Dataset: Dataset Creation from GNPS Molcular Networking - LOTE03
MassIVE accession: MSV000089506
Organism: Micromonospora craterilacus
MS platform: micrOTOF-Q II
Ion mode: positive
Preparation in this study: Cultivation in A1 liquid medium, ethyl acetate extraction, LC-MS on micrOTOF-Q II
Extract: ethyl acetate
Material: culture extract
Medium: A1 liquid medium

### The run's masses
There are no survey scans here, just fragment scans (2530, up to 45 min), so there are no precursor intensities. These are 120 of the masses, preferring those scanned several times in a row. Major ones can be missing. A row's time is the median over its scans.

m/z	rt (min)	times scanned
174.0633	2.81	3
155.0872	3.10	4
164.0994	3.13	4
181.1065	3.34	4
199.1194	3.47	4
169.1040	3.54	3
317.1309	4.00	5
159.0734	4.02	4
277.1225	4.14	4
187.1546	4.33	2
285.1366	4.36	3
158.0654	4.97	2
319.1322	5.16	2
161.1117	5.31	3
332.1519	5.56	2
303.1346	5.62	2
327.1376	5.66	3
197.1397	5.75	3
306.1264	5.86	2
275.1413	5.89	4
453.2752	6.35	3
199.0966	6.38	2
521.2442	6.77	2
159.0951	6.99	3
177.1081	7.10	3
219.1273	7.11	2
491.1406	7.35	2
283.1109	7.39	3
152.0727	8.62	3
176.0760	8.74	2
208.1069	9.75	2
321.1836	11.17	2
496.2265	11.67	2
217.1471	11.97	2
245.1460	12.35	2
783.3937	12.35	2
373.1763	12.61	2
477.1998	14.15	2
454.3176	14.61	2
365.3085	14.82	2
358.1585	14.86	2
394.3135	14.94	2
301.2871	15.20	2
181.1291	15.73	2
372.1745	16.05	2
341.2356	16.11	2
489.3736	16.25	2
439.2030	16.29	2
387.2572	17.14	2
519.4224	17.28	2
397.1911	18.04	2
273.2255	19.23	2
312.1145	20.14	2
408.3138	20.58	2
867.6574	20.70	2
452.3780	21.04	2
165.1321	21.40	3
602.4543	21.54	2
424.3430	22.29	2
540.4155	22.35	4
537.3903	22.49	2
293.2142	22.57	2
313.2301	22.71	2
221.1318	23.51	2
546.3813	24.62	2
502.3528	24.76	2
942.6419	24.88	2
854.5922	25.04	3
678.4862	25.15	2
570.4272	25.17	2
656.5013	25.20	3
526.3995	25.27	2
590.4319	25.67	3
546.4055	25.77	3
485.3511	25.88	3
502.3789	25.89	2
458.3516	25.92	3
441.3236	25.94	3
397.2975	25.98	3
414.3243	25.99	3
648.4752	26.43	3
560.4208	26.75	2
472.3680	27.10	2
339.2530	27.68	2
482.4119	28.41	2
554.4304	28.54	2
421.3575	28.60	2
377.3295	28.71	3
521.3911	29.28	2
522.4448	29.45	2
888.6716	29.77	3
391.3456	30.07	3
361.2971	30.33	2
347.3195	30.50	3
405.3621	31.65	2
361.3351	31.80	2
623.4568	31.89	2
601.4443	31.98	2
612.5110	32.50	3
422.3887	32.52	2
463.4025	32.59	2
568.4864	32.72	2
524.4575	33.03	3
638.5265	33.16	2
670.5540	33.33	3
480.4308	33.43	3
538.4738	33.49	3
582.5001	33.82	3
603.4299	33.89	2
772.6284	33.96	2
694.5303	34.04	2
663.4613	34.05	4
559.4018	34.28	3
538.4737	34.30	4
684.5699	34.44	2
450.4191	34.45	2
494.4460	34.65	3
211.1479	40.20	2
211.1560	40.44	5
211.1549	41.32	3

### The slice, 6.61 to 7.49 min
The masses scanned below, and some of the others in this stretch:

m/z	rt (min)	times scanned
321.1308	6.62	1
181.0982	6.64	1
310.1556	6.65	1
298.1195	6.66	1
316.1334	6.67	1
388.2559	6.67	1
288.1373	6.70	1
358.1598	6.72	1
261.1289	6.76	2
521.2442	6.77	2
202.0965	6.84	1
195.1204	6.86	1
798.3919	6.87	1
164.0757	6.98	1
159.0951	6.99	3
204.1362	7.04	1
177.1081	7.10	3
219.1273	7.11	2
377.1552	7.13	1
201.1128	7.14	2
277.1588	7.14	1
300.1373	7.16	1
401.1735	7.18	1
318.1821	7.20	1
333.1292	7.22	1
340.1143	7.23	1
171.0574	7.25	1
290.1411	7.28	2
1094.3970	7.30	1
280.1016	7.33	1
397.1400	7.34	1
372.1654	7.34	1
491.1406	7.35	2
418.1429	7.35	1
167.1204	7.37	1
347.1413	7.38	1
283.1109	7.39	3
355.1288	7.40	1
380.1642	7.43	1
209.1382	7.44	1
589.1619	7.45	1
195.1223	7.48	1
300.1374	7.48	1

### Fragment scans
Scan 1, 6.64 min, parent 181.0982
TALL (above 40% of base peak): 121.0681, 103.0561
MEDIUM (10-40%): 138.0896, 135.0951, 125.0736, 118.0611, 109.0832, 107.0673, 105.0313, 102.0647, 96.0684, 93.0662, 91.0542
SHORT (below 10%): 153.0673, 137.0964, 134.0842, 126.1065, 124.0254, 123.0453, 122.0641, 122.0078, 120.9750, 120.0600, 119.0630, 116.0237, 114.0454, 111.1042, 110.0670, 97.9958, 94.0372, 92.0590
Tentative composition C9H13N2O2+. Much of the strong signal is not assigned to this ion.

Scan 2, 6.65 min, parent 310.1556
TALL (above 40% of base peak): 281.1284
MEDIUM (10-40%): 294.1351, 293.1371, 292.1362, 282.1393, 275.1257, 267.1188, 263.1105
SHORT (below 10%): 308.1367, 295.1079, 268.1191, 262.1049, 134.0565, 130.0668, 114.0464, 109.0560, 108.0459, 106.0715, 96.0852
Ranked ion formulas (unconfirmed): C18H20N3O2+, score 0.40.

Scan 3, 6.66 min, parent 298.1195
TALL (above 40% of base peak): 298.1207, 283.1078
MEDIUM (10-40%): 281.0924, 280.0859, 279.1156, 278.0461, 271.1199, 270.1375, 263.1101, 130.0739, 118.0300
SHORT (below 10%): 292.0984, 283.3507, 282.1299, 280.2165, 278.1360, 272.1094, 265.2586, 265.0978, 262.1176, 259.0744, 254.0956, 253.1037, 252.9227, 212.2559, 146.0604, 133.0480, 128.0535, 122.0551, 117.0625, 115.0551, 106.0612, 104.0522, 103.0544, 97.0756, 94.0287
Tentative composition C16H16N3O3+.

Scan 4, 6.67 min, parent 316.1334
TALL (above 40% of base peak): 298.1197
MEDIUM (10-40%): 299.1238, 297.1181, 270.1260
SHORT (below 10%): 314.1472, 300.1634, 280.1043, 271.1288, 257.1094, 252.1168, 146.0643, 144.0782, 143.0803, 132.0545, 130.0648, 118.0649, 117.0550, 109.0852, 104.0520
Ion C16H18N3O4+, likely [M+H]+ of C16H17N3O4; structure open. Estimated probability 0.91.
Possible structures for C16H17N3O4 [M+H]+ (probability):
  Asperochramide D, O=C1NC(CC2(O)C(=O)Nc3ccccc32)C(=O)N2CCCC12: 0.19
  O=C1C2CCCN2C(=O)C2(O)CC3(O)c4ccccc4NC3N12 (in silico): 0.03
  O=C1C2C(O)C3(O)c4ccccc4NC3N2C(=O)C2CCCN12 (in silico): 0.03
  none of these: 0.75
Peak assignments:
  117.0550: C5H9O3+
  118.0649: C8H8N+
  130.0648: C9H8N+
  132.0545: C7H6N3+
  143.0803: C6H11N2O2+
  270.1260: C15H16N3O2+ (loss of CH2O2)
  298.1197: C16H16N3O3+ (loss of H2O)

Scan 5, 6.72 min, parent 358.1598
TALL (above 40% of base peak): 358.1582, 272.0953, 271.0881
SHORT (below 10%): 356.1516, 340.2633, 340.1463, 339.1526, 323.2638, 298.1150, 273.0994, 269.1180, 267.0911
Ranked ion formulas (unconfirmed): C19H21FN3O3+, score 0.73. The first would be C19H20FN3O3 as [M+H]+. Under C19H21FN3O3+: peaks explained: 340.1463 C19H19FN3O2+, 271.0881 C15H12FN2O2+, 269.1180 C17H17O3+, 267.0911 C16H12FN2O+. Neutral losses: H2O to 340.1463.

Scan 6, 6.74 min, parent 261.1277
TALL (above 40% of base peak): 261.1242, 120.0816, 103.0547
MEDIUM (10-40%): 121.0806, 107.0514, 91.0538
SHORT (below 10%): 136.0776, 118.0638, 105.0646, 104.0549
Ion C14H17N2O3+, likely [M+H]+ of C14H16N2O3; structure open. Estimated probability 0.77.
Peak assignments:
  91.0538: C7H7+
  103.0547: C8H7+
  105.0646: C3H9N2O2+
  118.0638: C8H8N+
  120.0816: C8H10N+
  136.0776: C8H10NO+
  261.1242: C14H17N2O3+ (precursor)

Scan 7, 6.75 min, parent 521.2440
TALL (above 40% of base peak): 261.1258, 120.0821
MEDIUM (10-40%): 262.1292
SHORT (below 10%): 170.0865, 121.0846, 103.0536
Ion formula C28H33N4O6+; adduct and structure open. Estimated probability 0.98. Likely class: Carboxylic acids and derivatives.
Peak assignments:
  103.0536: C8H7+
  120.0821: C8H10N+

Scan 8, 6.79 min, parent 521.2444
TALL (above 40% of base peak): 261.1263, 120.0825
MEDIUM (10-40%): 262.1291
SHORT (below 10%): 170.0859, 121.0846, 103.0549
Ion formula C28H33N4O6+; adduct and structure open. Estimated probability 0.98.
Peak assignments:
  103.0549: C8H7+
  120.0825: C8H10N+

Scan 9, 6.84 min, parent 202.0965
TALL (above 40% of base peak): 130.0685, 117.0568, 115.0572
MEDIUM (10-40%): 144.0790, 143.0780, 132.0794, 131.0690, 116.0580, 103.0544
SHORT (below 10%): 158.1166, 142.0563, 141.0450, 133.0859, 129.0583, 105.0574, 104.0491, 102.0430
Tentative composition C11H12N3O+. The call may need more than this one scan. Much of the strong signal is not assigned to this ion.

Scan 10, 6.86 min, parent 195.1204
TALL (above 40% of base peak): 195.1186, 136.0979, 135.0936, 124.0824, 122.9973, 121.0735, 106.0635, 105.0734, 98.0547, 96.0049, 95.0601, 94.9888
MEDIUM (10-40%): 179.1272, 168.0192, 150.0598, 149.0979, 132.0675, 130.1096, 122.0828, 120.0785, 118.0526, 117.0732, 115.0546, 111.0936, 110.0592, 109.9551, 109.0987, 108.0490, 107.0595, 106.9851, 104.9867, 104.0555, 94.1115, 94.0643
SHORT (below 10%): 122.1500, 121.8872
Neutral losses: C6H6 to 117.0732, C3H9NO2 to 104.0555.

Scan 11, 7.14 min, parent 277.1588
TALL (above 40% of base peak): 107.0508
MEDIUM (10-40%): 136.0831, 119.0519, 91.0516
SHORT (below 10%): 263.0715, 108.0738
Tentatively Cyclo(Tyr-Leu), CC(C)CC1NC(=O)C(Cc2ccc(O)cc2)NC1=O or a related isomer (C15H20N2O3, [M+H]+). This scan alone may not settle the call. Estimated probability 0.69.
Possible structures for C15H20N2O3 [M+H]+ (probability):
  Cyclo(Tyr-Leu), CC(C)CC1NC(=O)C(Cc2ccc(O)cc2)NC1=O: 0.46
  CCC(C)C1NC(=O)C(Cc2ccc(O)cc2)NC1=O: 0.11
  none of these: 0.43
Peak assignments:
  91.0516: C2H7N2O2+
  107.0508: C7H7O+

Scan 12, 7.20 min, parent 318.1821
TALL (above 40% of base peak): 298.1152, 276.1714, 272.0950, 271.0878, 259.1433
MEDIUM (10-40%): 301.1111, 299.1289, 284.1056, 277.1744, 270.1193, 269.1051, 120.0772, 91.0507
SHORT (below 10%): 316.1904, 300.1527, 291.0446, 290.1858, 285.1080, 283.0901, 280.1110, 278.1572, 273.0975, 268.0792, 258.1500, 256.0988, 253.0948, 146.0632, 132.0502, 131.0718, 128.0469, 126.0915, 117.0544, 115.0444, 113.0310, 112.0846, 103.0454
Neutral losses: C2H2O to 276.1714. Fragments with one fitting formula: 117.0544 C5H9O3+.

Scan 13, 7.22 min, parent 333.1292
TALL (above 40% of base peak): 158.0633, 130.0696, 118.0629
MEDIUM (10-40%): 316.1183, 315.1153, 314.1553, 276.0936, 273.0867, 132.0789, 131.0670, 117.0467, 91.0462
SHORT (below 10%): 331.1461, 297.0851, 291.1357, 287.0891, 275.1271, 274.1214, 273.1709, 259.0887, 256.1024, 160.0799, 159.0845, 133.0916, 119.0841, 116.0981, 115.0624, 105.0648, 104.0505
Neutral losses: H2O to 315.1153.

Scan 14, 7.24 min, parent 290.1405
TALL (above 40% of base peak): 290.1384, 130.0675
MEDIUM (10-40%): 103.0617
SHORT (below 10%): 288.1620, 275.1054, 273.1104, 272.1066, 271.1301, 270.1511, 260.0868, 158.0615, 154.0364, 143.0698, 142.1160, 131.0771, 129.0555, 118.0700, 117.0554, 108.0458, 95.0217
Ranked ion formulas (unconfirmed): C11H25NNaO4S+, score 0.09; C13H24NO4S+, score 0.09.

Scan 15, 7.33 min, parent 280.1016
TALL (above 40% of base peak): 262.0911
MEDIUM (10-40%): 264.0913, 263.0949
Ranked ion formulas (unconfirmed): C14H18NO3S+, score 0.60. The first would be C14H17NO3S as [M+H]+. Neutral losses: H2O to 262.0911.

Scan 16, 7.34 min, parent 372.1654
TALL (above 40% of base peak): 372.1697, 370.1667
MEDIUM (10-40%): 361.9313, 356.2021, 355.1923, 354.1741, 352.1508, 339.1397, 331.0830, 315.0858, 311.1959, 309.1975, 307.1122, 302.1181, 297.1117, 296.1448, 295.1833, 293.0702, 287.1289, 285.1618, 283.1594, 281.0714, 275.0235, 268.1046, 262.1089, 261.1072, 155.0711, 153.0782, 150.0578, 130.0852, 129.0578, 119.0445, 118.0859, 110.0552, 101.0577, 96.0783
Fragments with one fitting formula: 118.0859 C5H12NO2+.

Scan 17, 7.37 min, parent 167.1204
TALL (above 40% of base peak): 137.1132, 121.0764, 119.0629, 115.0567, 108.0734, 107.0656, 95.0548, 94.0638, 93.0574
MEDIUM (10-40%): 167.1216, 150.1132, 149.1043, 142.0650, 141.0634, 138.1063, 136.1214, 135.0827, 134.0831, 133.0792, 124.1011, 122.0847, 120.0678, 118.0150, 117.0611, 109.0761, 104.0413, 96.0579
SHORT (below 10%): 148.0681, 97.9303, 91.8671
Tentative composition C9H15N2O+. This scan alone may not settle the call. Much of the strong signal is not assigned to this ion.

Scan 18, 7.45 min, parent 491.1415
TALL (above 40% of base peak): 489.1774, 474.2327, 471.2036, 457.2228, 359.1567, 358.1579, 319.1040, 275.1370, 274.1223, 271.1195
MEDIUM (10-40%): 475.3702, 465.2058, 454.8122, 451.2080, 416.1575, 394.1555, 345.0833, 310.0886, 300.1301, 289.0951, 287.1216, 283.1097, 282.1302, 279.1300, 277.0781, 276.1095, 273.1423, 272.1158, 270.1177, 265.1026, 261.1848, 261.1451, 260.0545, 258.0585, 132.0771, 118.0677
Neutral losses: C6H10O4 to 345.0833.

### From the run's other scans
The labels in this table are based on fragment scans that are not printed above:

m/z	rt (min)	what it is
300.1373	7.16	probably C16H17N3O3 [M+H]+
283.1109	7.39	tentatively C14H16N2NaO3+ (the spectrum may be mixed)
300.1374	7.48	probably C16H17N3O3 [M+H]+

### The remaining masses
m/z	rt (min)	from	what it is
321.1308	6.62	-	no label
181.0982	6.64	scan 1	tentatively C9H13N2O2+ (the spectrum may be mixed)
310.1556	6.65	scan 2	no label
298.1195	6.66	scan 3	tentatively C16H16N3O3+
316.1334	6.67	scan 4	probably C16H17N3O4 [M+H]+
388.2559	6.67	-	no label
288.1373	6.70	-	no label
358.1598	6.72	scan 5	no label
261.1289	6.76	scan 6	probably C14H16N2O3 [M+H]+
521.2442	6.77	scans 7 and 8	C28H33N4O6+
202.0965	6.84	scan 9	tentatively C11H12N3O+ (the spectrum may be mixed)
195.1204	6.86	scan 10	no label
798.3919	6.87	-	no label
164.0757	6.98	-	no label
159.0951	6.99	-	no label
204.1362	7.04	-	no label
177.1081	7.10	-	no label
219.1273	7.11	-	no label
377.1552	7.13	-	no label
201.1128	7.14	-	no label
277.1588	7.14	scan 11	tentatively Cyclo(Tyr-Leu) or an isomer, C15H20N2O3 [M+H]+
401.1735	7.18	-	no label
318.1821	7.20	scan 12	no label
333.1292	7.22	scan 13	no label
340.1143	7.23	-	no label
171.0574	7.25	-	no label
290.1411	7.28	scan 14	no label
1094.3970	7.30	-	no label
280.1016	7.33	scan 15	no label
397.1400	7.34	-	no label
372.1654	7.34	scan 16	no label
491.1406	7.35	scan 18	no label
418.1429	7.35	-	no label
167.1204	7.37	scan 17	tentatively C9H15N2O+ (the spectrum may be mixed)
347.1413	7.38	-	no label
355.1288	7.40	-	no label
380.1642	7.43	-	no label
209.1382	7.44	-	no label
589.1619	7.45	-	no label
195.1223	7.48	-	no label